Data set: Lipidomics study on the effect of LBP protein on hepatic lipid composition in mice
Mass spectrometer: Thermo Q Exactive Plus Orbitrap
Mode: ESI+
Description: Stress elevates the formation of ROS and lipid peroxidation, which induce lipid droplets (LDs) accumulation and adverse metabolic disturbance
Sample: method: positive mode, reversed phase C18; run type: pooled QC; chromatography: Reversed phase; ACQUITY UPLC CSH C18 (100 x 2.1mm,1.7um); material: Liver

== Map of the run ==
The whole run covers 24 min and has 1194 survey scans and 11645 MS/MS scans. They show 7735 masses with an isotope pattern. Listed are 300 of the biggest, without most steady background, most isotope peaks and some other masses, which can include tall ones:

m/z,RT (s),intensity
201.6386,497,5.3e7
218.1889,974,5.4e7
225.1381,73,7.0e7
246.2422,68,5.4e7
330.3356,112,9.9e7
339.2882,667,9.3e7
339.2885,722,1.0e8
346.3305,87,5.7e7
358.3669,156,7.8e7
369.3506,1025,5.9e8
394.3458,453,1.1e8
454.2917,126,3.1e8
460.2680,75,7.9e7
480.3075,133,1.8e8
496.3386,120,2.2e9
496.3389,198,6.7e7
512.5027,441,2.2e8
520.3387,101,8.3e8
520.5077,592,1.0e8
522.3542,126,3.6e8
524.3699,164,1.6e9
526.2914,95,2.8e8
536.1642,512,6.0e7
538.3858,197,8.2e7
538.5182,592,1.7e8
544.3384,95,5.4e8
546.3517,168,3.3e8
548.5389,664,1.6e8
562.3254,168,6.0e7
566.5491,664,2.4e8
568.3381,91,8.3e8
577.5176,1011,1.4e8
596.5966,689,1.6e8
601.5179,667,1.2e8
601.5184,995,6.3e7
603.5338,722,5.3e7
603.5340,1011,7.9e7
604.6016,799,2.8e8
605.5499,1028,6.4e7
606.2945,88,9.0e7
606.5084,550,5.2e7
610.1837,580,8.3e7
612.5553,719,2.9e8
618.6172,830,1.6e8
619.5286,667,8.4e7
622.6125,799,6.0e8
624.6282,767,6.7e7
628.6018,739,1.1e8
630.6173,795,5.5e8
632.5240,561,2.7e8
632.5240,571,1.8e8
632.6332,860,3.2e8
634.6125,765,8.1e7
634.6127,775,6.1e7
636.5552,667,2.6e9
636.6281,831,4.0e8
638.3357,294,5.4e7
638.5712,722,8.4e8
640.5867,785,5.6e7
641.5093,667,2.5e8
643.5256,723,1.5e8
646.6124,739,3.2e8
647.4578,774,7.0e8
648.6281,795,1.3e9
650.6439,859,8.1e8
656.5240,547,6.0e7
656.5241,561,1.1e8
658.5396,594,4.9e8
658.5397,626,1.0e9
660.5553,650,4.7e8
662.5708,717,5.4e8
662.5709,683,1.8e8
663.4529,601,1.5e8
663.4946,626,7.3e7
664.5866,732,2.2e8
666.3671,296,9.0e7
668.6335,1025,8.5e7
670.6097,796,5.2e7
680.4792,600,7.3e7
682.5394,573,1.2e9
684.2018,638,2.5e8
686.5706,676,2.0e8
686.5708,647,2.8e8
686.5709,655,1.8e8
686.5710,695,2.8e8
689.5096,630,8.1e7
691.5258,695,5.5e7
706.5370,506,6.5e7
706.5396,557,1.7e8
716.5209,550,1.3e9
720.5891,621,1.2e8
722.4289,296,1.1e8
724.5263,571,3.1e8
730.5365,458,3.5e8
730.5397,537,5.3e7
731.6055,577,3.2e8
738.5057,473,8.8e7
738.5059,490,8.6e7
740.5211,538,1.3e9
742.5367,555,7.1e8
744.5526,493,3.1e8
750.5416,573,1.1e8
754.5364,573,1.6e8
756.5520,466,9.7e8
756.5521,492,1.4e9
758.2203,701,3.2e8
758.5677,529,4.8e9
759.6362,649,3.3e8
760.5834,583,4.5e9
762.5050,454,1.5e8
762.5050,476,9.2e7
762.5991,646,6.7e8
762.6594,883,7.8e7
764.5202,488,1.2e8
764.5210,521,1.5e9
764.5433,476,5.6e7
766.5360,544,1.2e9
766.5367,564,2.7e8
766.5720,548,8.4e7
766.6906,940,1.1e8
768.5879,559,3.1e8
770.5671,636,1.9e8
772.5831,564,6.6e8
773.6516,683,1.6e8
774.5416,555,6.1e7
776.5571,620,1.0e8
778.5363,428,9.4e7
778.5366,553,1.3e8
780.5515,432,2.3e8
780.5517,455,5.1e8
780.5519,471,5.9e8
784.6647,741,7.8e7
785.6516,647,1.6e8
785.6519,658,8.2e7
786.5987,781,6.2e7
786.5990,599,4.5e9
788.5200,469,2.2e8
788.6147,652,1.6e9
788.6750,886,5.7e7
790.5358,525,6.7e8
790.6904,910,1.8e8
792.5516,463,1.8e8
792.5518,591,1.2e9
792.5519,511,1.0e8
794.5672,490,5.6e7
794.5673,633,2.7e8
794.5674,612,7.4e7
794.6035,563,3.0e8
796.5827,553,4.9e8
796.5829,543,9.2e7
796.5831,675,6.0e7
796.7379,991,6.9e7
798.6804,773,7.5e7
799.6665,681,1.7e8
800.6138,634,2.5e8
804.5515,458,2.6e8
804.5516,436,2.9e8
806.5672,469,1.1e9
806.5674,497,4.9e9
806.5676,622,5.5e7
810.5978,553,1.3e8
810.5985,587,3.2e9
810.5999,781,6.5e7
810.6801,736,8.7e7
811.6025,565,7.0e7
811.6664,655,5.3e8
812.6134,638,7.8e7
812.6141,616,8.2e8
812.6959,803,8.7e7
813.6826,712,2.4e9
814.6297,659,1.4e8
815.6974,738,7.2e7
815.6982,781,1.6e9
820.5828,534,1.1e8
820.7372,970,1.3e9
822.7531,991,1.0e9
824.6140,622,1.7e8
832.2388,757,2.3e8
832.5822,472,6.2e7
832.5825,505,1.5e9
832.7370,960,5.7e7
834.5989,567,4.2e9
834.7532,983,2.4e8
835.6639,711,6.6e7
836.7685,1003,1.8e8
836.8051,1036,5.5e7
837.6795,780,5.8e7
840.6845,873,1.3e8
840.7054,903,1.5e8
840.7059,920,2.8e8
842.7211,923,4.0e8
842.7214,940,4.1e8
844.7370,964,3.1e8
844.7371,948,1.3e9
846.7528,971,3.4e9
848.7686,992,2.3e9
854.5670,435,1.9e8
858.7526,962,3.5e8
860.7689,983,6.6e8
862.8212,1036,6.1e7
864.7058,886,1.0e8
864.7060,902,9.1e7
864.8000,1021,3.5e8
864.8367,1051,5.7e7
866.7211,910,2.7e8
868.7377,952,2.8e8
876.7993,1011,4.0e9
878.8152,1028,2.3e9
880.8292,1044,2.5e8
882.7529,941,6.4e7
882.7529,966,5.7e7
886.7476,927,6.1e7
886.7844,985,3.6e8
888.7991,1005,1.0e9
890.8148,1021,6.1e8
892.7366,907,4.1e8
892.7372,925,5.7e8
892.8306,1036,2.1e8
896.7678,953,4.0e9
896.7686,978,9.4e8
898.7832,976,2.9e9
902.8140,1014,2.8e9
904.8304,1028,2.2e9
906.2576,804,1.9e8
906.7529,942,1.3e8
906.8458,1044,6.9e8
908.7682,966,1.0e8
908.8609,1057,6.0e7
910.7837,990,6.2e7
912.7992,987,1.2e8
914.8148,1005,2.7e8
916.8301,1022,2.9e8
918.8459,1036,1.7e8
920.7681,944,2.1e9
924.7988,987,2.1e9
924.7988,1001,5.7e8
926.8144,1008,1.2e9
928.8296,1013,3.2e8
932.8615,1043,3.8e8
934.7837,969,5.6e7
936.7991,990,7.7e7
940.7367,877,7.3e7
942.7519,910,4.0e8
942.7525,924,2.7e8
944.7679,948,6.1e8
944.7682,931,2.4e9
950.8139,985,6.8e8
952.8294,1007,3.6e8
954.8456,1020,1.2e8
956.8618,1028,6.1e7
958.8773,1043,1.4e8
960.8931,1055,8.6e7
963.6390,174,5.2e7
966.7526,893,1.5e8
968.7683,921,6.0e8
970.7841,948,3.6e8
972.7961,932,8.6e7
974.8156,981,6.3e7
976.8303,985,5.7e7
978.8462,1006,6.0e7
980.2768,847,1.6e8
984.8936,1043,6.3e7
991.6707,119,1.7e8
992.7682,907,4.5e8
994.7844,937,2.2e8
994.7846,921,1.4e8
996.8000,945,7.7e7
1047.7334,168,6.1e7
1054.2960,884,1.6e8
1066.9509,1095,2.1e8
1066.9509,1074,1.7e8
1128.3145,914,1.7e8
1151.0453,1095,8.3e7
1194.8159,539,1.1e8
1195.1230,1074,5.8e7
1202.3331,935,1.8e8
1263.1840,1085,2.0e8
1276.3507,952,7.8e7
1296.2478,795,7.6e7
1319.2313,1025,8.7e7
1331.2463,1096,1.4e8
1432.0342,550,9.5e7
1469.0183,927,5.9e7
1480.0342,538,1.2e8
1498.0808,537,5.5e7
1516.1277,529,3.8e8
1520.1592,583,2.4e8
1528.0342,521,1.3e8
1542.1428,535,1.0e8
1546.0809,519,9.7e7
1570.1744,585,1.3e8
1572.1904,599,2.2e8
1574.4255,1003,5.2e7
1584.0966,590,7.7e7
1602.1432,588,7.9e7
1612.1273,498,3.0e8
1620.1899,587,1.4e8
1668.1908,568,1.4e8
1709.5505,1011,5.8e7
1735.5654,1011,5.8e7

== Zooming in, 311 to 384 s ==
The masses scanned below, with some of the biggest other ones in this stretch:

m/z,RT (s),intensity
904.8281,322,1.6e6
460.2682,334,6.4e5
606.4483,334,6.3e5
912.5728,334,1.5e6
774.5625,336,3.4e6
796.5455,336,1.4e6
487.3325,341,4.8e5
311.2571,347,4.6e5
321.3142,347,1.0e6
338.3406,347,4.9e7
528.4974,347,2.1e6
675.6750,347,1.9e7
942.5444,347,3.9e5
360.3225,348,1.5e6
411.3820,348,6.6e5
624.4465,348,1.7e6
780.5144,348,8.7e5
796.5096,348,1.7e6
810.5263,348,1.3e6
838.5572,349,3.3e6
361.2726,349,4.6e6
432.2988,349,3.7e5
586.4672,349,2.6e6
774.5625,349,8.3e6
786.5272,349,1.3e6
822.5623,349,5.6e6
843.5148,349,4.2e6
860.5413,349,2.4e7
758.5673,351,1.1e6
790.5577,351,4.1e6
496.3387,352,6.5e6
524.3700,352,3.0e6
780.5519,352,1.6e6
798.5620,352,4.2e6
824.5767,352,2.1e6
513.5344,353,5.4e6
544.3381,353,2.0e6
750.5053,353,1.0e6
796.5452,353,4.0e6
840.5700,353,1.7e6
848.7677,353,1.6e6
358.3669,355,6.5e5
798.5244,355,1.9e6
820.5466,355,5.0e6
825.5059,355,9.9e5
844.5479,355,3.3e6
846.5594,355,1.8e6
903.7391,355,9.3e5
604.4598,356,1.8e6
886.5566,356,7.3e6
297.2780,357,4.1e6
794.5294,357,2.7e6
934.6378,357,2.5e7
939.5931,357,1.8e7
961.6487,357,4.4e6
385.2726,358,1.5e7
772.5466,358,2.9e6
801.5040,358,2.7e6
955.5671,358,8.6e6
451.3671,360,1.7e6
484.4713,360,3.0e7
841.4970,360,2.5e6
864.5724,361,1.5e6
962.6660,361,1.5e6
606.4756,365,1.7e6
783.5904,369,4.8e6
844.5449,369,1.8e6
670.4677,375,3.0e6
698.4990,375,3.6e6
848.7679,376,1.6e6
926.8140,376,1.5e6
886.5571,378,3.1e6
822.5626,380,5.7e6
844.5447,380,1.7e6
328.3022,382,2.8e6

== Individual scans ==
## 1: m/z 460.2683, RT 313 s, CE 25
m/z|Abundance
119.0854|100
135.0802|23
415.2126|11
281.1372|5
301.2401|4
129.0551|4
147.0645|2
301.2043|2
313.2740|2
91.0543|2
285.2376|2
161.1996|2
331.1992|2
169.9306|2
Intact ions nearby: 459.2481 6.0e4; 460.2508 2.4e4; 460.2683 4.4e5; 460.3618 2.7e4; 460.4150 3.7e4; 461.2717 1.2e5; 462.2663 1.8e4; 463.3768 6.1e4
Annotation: Mass differences fit C2H7N to 415.2126. Low-mass fragments fit 119.0854 C9H11+.

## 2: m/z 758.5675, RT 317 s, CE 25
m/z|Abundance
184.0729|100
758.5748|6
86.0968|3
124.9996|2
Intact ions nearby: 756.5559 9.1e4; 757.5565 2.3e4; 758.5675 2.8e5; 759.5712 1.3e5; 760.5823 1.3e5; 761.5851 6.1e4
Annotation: [M+H]+ of PC 34:2, C42H80NO8P.
Assigned peaks:
- m/z 184.0729 C5H15NO4P+
- m/z 758.5748 C42H81NO8P+ (precursor)

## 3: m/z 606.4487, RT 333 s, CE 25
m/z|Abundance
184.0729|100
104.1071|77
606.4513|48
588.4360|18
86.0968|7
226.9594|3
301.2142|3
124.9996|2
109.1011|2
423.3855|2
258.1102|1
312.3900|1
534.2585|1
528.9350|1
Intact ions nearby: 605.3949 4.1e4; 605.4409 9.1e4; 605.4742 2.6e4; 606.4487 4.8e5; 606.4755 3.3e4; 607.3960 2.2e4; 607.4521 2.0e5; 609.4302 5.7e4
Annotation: Lipid: LPC 24:1 (C32H64NO7P, [M+H]+).
Assigned peaks:
- m/z 86.0968 C5H12N+
- m/z 104.1071 C5H14NO+
- m/z 184.0729 C5H15NO4P+
- m/z 606.4513 C32H65NO7P+ (precursor)

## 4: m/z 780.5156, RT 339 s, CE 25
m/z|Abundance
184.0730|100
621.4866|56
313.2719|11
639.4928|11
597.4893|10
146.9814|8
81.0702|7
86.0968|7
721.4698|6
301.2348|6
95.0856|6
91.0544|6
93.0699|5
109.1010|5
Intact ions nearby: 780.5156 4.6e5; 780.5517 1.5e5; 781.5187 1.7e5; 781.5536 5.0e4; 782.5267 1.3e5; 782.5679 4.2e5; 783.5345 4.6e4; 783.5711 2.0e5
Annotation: Ion formula C43H75NO9P+; adduct and structure open. Class: Glycerophospholipids.
Assigned peaks:
- m/z 81.0702 C6H9+
- m/z 86.0968 C5H12N+
- m/z 91.0544 C7H7+
- m/z 93.0699 C7H9+
- m/z 95.0856 C7H11+
- m/z 109.1010 C8H13+
- m/z 184.0730 C5H15NO4P+
- m/z 597.4893 C39H65O4+
- m/z 639.4928 C41H68O3P+

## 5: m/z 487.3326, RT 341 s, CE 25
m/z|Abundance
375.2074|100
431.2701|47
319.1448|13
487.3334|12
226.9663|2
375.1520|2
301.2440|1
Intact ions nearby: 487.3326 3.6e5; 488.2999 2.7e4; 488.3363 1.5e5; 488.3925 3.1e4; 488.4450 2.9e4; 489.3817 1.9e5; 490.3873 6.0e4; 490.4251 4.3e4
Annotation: Likely formula C30H47O3P ([M+H]+, ion C30H48O3P+).
Possible structures for C30H47O3P [M+H]+ (probability):
- CCP(=O)(Oc1ccc(C(C)(C)C)cc1C(C)(C)C)Oc1ccc(C(C)(C)C)cc1C(C)(C)C (in silico): 8%
- bis(2,4-ditert-butyl-6-methylphenyl) hydrogen phosphite, Cc1cc(C(C)(C)C)cc(C(C)(C)C)c1OP(O)Oc1c(C)cc(C(C)(C)C)cc1C(C)(C)C: 6%
- bis(2,4-ditert-butylphenyl) ethyl phosphite, CCOP(Oc1ccc(C(C)(C)C)cc1C(C)(C)C)Oc1ccc(C(C)(C)C)cc1C(C)(C)C: 4%
- bis(2,6-ditert-butyl-4-methylphenyl) hydrogen phosphite, Cc1cc(C(C)(C)C)c(OP(O)Oc2c(C(C)(C)C)cc(C)cc2C(C)(C)C)c(C(C)(C)C)c1: 4%
- not listed: 78%
Assigned peaks:
- m/z 375.2074 C22H32O3P+
- m/z 431.2701 C26H40O3P+ loss of C4H8
- m/z 487.3334 C30H48O3P+ (precursor)

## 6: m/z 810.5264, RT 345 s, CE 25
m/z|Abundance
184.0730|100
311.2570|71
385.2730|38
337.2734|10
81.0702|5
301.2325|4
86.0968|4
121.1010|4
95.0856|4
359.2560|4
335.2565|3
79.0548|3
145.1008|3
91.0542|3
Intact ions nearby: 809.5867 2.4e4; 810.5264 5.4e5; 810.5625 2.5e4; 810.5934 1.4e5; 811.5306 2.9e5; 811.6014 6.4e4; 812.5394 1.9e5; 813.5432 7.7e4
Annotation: [M+H]+ of PS 38:5, C44H76NO10P.
Assigned peaks:
- m/z 81.0702 C6H9+
- m/z 86.0968 C5H12N+
- m/z 184.0730 C5H15NO4P+
- m/z 337.2734 C21H37O3+

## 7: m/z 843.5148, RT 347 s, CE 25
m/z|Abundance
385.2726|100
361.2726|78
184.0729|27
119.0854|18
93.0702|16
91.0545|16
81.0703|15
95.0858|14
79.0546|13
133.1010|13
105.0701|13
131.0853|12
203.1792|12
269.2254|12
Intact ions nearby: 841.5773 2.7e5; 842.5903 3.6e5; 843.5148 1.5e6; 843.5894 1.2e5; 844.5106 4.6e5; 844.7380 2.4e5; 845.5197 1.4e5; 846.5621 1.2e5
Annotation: Ion formula C46H77NaO10P+; adduct and structure open. This ion alone may not settle the call.
Assigned peaks:
- m/z 79.0546 C6H7+
- m/z 81.0703 C6H9+
- m/z 91.0545 C7H7+
- m/z 93.0702 C7H9+
- m/z 95.0858 C7H11+
- m/z 105.0701 C8H9+
- m/z 119.0854 C9H11+
- m/z 131.0853 C10H11+
- m/z 133.1010 C10H13+
- m/z 203.1792 C15H23+
- m/z 361.2726 C21H38NaO3+

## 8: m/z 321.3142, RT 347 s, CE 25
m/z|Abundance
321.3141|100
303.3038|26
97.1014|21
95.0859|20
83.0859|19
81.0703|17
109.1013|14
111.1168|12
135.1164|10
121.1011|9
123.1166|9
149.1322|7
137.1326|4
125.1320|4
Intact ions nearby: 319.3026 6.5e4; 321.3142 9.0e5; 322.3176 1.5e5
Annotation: Ion formula C22H41O+; adduct and structure open.
Assigned peaks:
- m/z 81.0703 C6H9+
- m/z 83.0859 C6H11+
- m/z 95.0859 C7H11+
- m/z 97.1014 C7H13+
- m/z 109.1013 C8H13+
- m/z 111.1168 C8H15+
- m/z 121.1011 C9H13+
- m/z 123.1166 C9H15+
- m/z 125.1320 C9H17+
- m/z 135.1164 C10H15+
- m/z 137.1326 C10H17+
- m/z 149.1322 C11H17+
- m/z 303.3038 C22H39+ loss of H2O
- m/z 321.3141 C22H41O+ (precursor)

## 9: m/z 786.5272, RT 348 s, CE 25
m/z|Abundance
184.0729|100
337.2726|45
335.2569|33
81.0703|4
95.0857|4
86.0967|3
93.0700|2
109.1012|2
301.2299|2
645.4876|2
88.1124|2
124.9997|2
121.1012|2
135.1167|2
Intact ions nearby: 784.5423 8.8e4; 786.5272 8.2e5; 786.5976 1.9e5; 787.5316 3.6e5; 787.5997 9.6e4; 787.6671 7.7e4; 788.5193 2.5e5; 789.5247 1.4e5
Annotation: [M+H]+ of PS 36:3, C42H76NO10P.
Assigned peaks:
- m/z 81.0703 C6H9+
- m/z 184.0729 C5H15NO4P+

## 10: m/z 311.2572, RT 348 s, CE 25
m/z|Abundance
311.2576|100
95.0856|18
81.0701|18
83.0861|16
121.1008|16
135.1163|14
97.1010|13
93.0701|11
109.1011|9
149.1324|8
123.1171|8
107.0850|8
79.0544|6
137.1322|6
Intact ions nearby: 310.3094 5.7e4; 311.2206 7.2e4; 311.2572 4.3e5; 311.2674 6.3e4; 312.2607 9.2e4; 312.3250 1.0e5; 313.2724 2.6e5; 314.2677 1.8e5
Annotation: Ion formula C19H35O3+; adduct and structure open. Class: Glycerolipids.
Assigned peaks:
- m/z 79.0544 C6H7+
- m/z 81.0701 C6H9+
- m/z 83.0861 C6H11+
- m/z 93.0701 C7H9+
- m/z 95.0856 C7H11+
- m/z 97.1010 C7H13+
- m/z 107.0850 C8H11+
- m/z 109.1011 C8H13+
- m/z 121.1008 C9H13+
- m/z 123.1171 C9H15+
- m/z 135.1163 C10H15+
- m/z 137.1322 C10H17+
- m/z 149.1324 C11H17+
- m/z 311.2576 C19H35O3+ (precursor)

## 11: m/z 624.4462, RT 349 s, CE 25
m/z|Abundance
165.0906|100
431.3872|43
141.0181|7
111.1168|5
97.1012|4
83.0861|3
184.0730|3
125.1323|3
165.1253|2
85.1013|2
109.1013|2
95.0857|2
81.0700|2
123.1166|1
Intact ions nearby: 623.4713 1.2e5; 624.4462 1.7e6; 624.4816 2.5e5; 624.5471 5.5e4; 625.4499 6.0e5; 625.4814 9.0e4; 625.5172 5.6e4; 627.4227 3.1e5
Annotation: Ion formula C35H62NO8+; adduct and structure open. Class: Prenol lipids.
Assigned peaks:
- m/z 111.1168 C8H15+
- m/z 141.0181 C6H5O4+
- m/z 165.0906 C10H13O2+
- m/z 431.3872 C29H51O2+

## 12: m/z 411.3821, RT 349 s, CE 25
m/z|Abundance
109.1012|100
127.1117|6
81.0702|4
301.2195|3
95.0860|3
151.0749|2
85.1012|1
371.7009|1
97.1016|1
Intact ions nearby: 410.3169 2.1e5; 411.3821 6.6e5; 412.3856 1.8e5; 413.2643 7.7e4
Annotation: Ion formula C26H51O3+; adduct and structure open.
Assigned peaks:
- m/z 81.0702 C6H9+
- m/z 109.1012 C8H13+
- m/z 127.1117 C8H15O+

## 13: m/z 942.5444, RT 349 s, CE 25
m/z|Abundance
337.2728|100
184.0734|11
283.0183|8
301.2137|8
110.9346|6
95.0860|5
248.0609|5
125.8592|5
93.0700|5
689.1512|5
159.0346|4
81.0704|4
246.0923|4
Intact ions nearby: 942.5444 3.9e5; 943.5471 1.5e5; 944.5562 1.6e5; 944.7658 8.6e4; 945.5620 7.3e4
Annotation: Tentative composition C45H86NO15P2+. This ion alone may not settle the call.
Assigned peaks:
- m/z 81.0704 C6H9+
- m/z 93.0700 C7H9+
- m/z 95.0860 C7H11+
- m/z 159.0346 C3H13O3P2+
- m/z 184.0734 C5H15NO4P+
- m/z 337.2728 C21H37O3+

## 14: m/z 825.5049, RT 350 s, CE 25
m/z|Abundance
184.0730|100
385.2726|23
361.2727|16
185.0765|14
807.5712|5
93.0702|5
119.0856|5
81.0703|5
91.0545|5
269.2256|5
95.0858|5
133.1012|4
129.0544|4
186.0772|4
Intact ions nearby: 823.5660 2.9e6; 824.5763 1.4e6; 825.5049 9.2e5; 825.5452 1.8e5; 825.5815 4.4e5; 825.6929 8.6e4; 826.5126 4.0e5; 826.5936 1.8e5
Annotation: Low-mass fragments fit 119.0856 C9H11+, 93.0702 C7H9+.

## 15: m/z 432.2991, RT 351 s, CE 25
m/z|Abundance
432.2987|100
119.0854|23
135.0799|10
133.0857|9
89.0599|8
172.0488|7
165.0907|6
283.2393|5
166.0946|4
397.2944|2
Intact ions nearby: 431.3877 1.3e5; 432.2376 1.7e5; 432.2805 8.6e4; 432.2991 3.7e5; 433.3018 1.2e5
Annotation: Low-mass fragments fit 119.0854 C9H11+, 89.0599 C4H9O2+.

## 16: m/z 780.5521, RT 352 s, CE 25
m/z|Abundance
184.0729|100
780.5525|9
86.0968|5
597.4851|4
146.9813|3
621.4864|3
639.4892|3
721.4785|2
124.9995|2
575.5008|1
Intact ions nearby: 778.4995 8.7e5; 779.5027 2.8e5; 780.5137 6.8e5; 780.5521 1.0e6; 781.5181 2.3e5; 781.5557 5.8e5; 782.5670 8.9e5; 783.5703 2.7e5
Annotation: This mass peaks at the same time as that of scan 2, and together they fit one molecule, C42H80NO8P, as [M+H]+ there and [M+Na]+ here. That would make the ion C42H80NNaO8P+.
Assigned peaks:
- m/z 86.0968 C5H12N+
- m/z 780.5525 C42H80NNaO8P+ (precursor)

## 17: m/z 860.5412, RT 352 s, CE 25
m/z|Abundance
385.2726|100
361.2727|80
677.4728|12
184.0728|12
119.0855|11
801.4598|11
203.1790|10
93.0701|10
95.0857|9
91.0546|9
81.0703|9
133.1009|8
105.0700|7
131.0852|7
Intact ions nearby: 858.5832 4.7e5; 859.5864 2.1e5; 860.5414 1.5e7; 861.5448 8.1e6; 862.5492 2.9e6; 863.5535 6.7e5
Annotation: Likely formula C48H78NO10P ([M+H]+, ion C48H79NO10P+).
Assigned peaks:
- m/z 81.0703 C6H9+
- m/z 91.0546 C7H7+
- m/z 93.0701 C7H9+
- m/z 95.0857 C7H11+
- m/z 105.0700 C8H9+
- m/z 119.0855 C9H11+
- m/z 131.0852 C10H11+
- m/z 133.1009 C10H13+
- m/z 184.0728 C5H15NO4P+
- m/z 203.1790 C15H23+
- m/z 385.2726 C18H42O6P+

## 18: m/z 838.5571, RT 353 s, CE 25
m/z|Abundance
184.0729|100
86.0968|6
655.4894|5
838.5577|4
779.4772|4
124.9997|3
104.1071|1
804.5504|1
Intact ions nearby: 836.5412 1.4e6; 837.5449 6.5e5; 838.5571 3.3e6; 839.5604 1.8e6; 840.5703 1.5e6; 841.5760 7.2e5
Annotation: Ion formula C46H81NO10P+; adduct and structure open.
Assigned peaks:
- m/z 86.0968 C5H12N+
- m/z 184.0729 C5H15NO4P+
- m/z 838.5577 C46H81NO10P+ (precursor)

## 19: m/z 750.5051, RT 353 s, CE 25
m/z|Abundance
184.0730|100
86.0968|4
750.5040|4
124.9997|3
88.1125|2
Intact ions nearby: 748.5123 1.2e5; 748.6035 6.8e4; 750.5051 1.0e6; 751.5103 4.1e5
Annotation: Likely formula C42H72NO8P ([M+H]+, ion C42H73NO8P+).
Assigned peaks:
- m/z 86.0968 C5H12N+
- m/z 184.0730 C5H15NO4P+
- m/z 750.5040 C42H73NO8P+ (precursor)

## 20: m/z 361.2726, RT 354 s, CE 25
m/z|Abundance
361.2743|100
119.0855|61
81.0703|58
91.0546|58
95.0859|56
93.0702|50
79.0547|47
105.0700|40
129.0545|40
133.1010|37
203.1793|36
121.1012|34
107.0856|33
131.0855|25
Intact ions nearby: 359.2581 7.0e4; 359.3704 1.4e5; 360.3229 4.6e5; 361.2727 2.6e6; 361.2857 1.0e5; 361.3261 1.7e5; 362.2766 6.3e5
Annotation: Ion formula C23H37O3+; adduct and structure open.
Assigned peaks:
- m/z 79.0547 C6H7+
- m/z 81.0703 C6H9+
- m/z 91.0546 C7H7+
- m/z 93.0702 C7H9+
- m/z 95.0859 C7H11+
- m/z 105.0700 C8H9+
- m/z 107.0856 C8H11+
- m/z 119.0855 C9H11+
- m/z 121.1012 C9H13+
- m/z 129.0545 C6H9O3+
- m/z 131.0855 C10H11+
- m/z 133.1010 C10H13+
- m/z 203.1793 C15H23+
- m/z 361.2743 C23H37O3+ (precursor)

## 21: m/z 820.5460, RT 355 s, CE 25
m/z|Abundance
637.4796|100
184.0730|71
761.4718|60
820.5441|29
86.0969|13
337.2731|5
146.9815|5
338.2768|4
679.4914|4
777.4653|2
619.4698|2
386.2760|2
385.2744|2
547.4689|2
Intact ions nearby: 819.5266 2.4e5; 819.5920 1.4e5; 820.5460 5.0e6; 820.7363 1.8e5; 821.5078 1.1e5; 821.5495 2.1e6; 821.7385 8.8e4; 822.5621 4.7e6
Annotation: Probably PC 36:4;O, C44H80NO9P, as [M+Na]+. This ion alone may not settle the call.
Assigned peaks:
- m/z 86.0969 C5H12N+
- m/z 146.9815 C2H5NaO4P+
- m/z 761.4718 C41H71NaO9P+ loss of C3H9N
- m/z 820.5441 C44H80NNaO9P+ (precursor)

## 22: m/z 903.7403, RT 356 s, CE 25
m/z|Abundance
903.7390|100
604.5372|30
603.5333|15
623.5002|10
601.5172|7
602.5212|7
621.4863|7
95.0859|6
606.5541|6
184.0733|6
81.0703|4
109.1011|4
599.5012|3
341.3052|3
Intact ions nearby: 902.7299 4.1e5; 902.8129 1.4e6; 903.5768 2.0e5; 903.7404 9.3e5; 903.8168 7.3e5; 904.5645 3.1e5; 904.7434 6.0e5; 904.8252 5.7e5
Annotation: Ion formula C57H100NaO6+; adduct and structure open.
Assigned peaks:
- m/z 81.0703 C6H9+
- m/z 95.0859 C7H11+
- m/z 109.1011 C8H13+
- m/z 341.3052 C21H41O3+
- m/z 599.5012 C37H68NaO4+
- m/z 601.5172 C37H70NaO4+
- m/z 623.5002 C39H68NaO4+
- m/z 903.7390 C57H100NaO6+ (precursor)

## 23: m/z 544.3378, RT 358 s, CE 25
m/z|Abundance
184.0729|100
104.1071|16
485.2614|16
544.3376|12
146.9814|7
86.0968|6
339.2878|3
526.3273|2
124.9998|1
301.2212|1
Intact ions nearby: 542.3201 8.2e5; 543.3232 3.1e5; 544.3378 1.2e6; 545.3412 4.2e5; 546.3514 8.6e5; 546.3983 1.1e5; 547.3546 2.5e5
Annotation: Probably LPC 20:4, C28H50NO7P, as [M+H]+.
Assigned peaks:
- m/z 86.0968 C5H12N+
- m/z 104.1071 C5H14NO+
- m/z 184.0729 C5H15NO4P+
- m/z 544.3376 C28H51NO7P+ (precursor)

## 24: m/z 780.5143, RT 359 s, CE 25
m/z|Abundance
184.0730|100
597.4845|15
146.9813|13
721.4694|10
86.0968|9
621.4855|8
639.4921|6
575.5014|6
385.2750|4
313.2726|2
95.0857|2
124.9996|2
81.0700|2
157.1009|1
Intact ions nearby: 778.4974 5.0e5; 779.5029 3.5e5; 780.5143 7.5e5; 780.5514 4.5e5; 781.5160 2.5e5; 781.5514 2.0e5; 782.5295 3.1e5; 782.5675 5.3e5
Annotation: Ion formula C43H75NO9P+; adduct and structure open. This scan alone may not settle the call.
Assigned peaks:
- m/z 86.0968 C5H12N+
- m/z 184.0730 C5H15NO4P+
- m/z 621.4855 C34H70O7P+
- m/z 639.4921 C41H68O3P+
- m/z 721.4694 C40H68NO8P+•

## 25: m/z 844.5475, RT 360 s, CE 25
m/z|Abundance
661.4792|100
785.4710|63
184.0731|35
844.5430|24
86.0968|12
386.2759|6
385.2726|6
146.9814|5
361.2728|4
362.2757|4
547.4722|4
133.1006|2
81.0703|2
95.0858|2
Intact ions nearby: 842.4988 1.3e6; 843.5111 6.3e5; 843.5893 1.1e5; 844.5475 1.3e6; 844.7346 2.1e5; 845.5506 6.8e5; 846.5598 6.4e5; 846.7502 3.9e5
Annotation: Probably PC 38:6;O, C46H80NO9P, as [M+Na]+.
Assigned peaks:
- m/z 86.0968 C5H12N+
- m/z 146.9814 C2H5NaO4P+
- m/z 785.4710 C43H71NaO9P+ loss of C3H9N
- m/z 844.5430 C46H80NNaO9P+ (precursor)

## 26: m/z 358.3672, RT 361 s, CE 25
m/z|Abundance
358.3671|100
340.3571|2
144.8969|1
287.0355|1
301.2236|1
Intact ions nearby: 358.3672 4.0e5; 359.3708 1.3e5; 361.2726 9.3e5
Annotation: Ion formula C22H48NO2+; adduct and structure open.

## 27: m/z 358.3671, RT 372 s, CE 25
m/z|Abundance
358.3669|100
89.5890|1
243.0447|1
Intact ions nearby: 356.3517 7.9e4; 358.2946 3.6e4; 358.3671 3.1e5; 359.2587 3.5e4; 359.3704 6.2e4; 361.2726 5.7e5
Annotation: Ion formula C22H48NO2+; adduct and structure open. This scan alone may not settle the call.

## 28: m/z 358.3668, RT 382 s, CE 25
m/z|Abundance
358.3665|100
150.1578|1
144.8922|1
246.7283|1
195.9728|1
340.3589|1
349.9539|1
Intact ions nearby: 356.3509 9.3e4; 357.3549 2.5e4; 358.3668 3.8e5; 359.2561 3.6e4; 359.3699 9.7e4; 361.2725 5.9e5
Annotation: Tentative composition C22H48NO2+.

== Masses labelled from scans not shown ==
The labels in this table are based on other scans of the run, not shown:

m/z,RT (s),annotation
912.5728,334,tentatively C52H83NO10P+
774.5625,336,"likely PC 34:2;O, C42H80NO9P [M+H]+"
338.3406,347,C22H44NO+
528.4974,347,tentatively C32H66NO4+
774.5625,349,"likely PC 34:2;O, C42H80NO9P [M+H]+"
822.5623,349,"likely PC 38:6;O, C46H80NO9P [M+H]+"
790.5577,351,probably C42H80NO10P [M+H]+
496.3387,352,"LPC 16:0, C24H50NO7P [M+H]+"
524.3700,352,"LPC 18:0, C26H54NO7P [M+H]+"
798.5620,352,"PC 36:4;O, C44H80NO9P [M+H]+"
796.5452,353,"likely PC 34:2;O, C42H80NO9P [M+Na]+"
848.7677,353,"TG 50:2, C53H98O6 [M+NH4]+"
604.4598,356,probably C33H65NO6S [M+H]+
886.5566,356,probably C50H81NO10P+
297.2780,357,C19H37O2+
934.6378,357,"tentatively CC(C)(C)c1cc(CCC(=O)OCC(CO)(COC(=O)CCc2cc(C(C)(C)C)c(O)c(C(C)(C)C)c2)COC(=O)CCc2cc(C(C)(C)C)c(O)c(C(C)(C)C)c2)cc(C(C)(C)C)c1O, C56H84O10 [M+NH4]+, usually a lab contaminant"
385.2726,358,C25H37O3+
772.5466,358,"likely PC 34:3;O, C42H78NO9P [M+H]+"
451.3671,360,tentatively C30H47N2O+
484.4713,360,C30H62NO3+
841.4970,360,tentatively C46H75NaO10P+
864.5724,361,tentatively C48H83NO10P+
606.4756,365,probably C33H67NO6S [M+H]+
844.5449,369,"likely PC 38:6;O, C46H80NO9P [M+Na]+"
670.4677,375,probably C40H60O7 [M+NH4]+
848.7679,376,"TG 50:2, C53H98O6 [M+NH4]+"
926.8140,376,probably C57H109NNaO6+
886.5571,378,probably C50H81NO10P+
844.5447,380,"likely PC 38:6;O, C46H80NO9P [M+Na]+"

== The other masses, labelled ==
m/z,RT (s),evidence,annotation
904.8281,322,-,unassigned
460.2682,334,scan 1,unassigned
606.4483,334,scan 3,"LPC 24:1, C32H64NO7P [M+H]+"
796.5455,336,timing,probably [M+Na]+ of the molecule that gives 774.5625 (likely PC 34:2;O)
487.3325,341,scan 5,probably C30H47O3P [M+H]+
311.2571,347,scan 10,C19H35O3+
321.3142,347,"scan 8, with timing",probably [M+H-NH3]+ of the molecule that gives 338.3406 (C22H43NO)
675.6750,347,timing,probably [2M+H]+ of the molecule that gives 338.3406 (C22H43NO)
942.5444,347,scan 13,tentatively C45H86NO15P2+
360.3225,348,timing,probably [M+Na]+ of the molecule that gives 338.3406 (C22H43NO)
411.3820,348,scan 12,C26H51O3+
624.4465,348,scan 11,C35H62NO8+
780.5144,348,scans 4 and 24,C43H75NO9P+
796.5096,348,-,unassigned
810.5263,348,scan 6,"PS 38:5, C44H76NO10P [M+H]+"
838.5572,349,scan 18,C46H81NO10P+
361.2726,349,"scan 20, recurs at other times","C23H37O3+ (perhaps background, or a peak's tail)"
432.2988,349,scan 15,unassigned
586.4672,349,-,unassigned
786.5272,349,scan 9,"PS 36:3, C42H76NO10P [M+H]+"
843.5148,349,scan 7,probably C46H77NaO10P+
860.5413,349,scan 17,probably C48H78NO10P [M+H]+
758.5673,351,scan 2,"PC 34:2, C42H80NO8P [M+H]+"
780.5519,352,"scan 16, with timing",probably [M+Na]+ of the molecule that gives 758.5673 (PC 34:2)
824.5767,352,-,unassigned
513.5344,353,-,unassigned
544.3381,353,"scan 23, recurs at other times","likely LPC 20:4, C28H50NO7P [M+H]+ (perhaps background, or a peak's tail)"
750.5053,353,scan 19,probably C42H72NO8P [M+H]+
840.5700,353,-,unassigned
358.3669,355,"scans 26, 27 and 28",probably C22H48NO2+
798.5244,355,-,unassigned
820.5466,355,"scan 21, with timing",probably [M+Na]+ of the molecule that gives 798.5620 (PC 36:4;O)
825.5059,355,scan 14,unassigned
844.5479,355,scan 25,"likely PC 38:6;O, C46H80NO9P [M+Na]+"
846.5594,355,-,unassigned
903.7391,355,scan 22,C57H100NaO6+
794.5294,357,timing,probably [M+Na]+ of the molecule that gives 772.5466 (likely PC 34:3;O)
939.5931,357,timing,"probably [M+Na]+ of the molecule that gives 934.6378 (C56H84O10), usually a lab contaminant"
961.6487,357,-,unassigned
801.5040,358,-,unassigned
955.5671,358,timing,"probably [M+K]+ of the molecule that gives 934.6378 (C56H84O10), usually a lab contaminant"
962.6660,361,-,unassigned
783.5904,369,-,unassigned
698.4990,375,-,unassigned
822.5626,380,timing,probably [M+H]+ of the molecule that gives 844.5447 (likely PC 38:6;O)
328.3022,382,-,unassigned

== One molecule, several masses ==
- At 336 s, 2 masses probably come from one molecule, likely PC 34:2;O (C42H80NO9P): 774.5625 [M+H]+ and 796.5455 [M+Na]+.
- At 347 s, 4 masses probably come from one molecule, C22H43NO: 338.3406 [M+H]+, 360.3225 [M+Na]+, 675.6750 [2M+H]+ and 321.3142 [M+H-NH3]+.
- At 351 s, 2 masses probably come from one molecule, PC 34:2 (C42H80NO8P): 758.5673 [M+H]+ and 780.5519 [M+Na]+.
- At 352 s, 2 masses probably come from one molecule, PC 36:4;O (C44H80NO9P): 798.5620 [M+H]+ and 820.5466 [M+Na]+.
- At 357 s, 3 masses probably come from one molecule, tentatively CC(C)(C)c1cc(CCC(=O)OCC(CO)(COC(=O)CCc2cc(C(C)(C)C)c(O)c(C(C)(C)C)c2)COC(=O)CCc2cc(C(C)(C)C)c(O)c(C(C)(C)C)c2)cc(C(C)(C)C)c1O (C56H84O10), usually a lab contaminant: 934.6378 [M+NH4]+, 939.5931 [M+Na]+ and 955.5671 [M+K]+.
- At 358 s, 2 masses probably come from one molecule, likely PC 34:3;O (C42H78NO9P): 772.5466 [M+H]+ and 794.5294 [M+Na]+.
- At 380 s, 2 masses probably come from one molecule, likely PC 38:6;O (C46H80NO9P): 844.5447 [M+Na]+ and 822.5626 [M+H]+.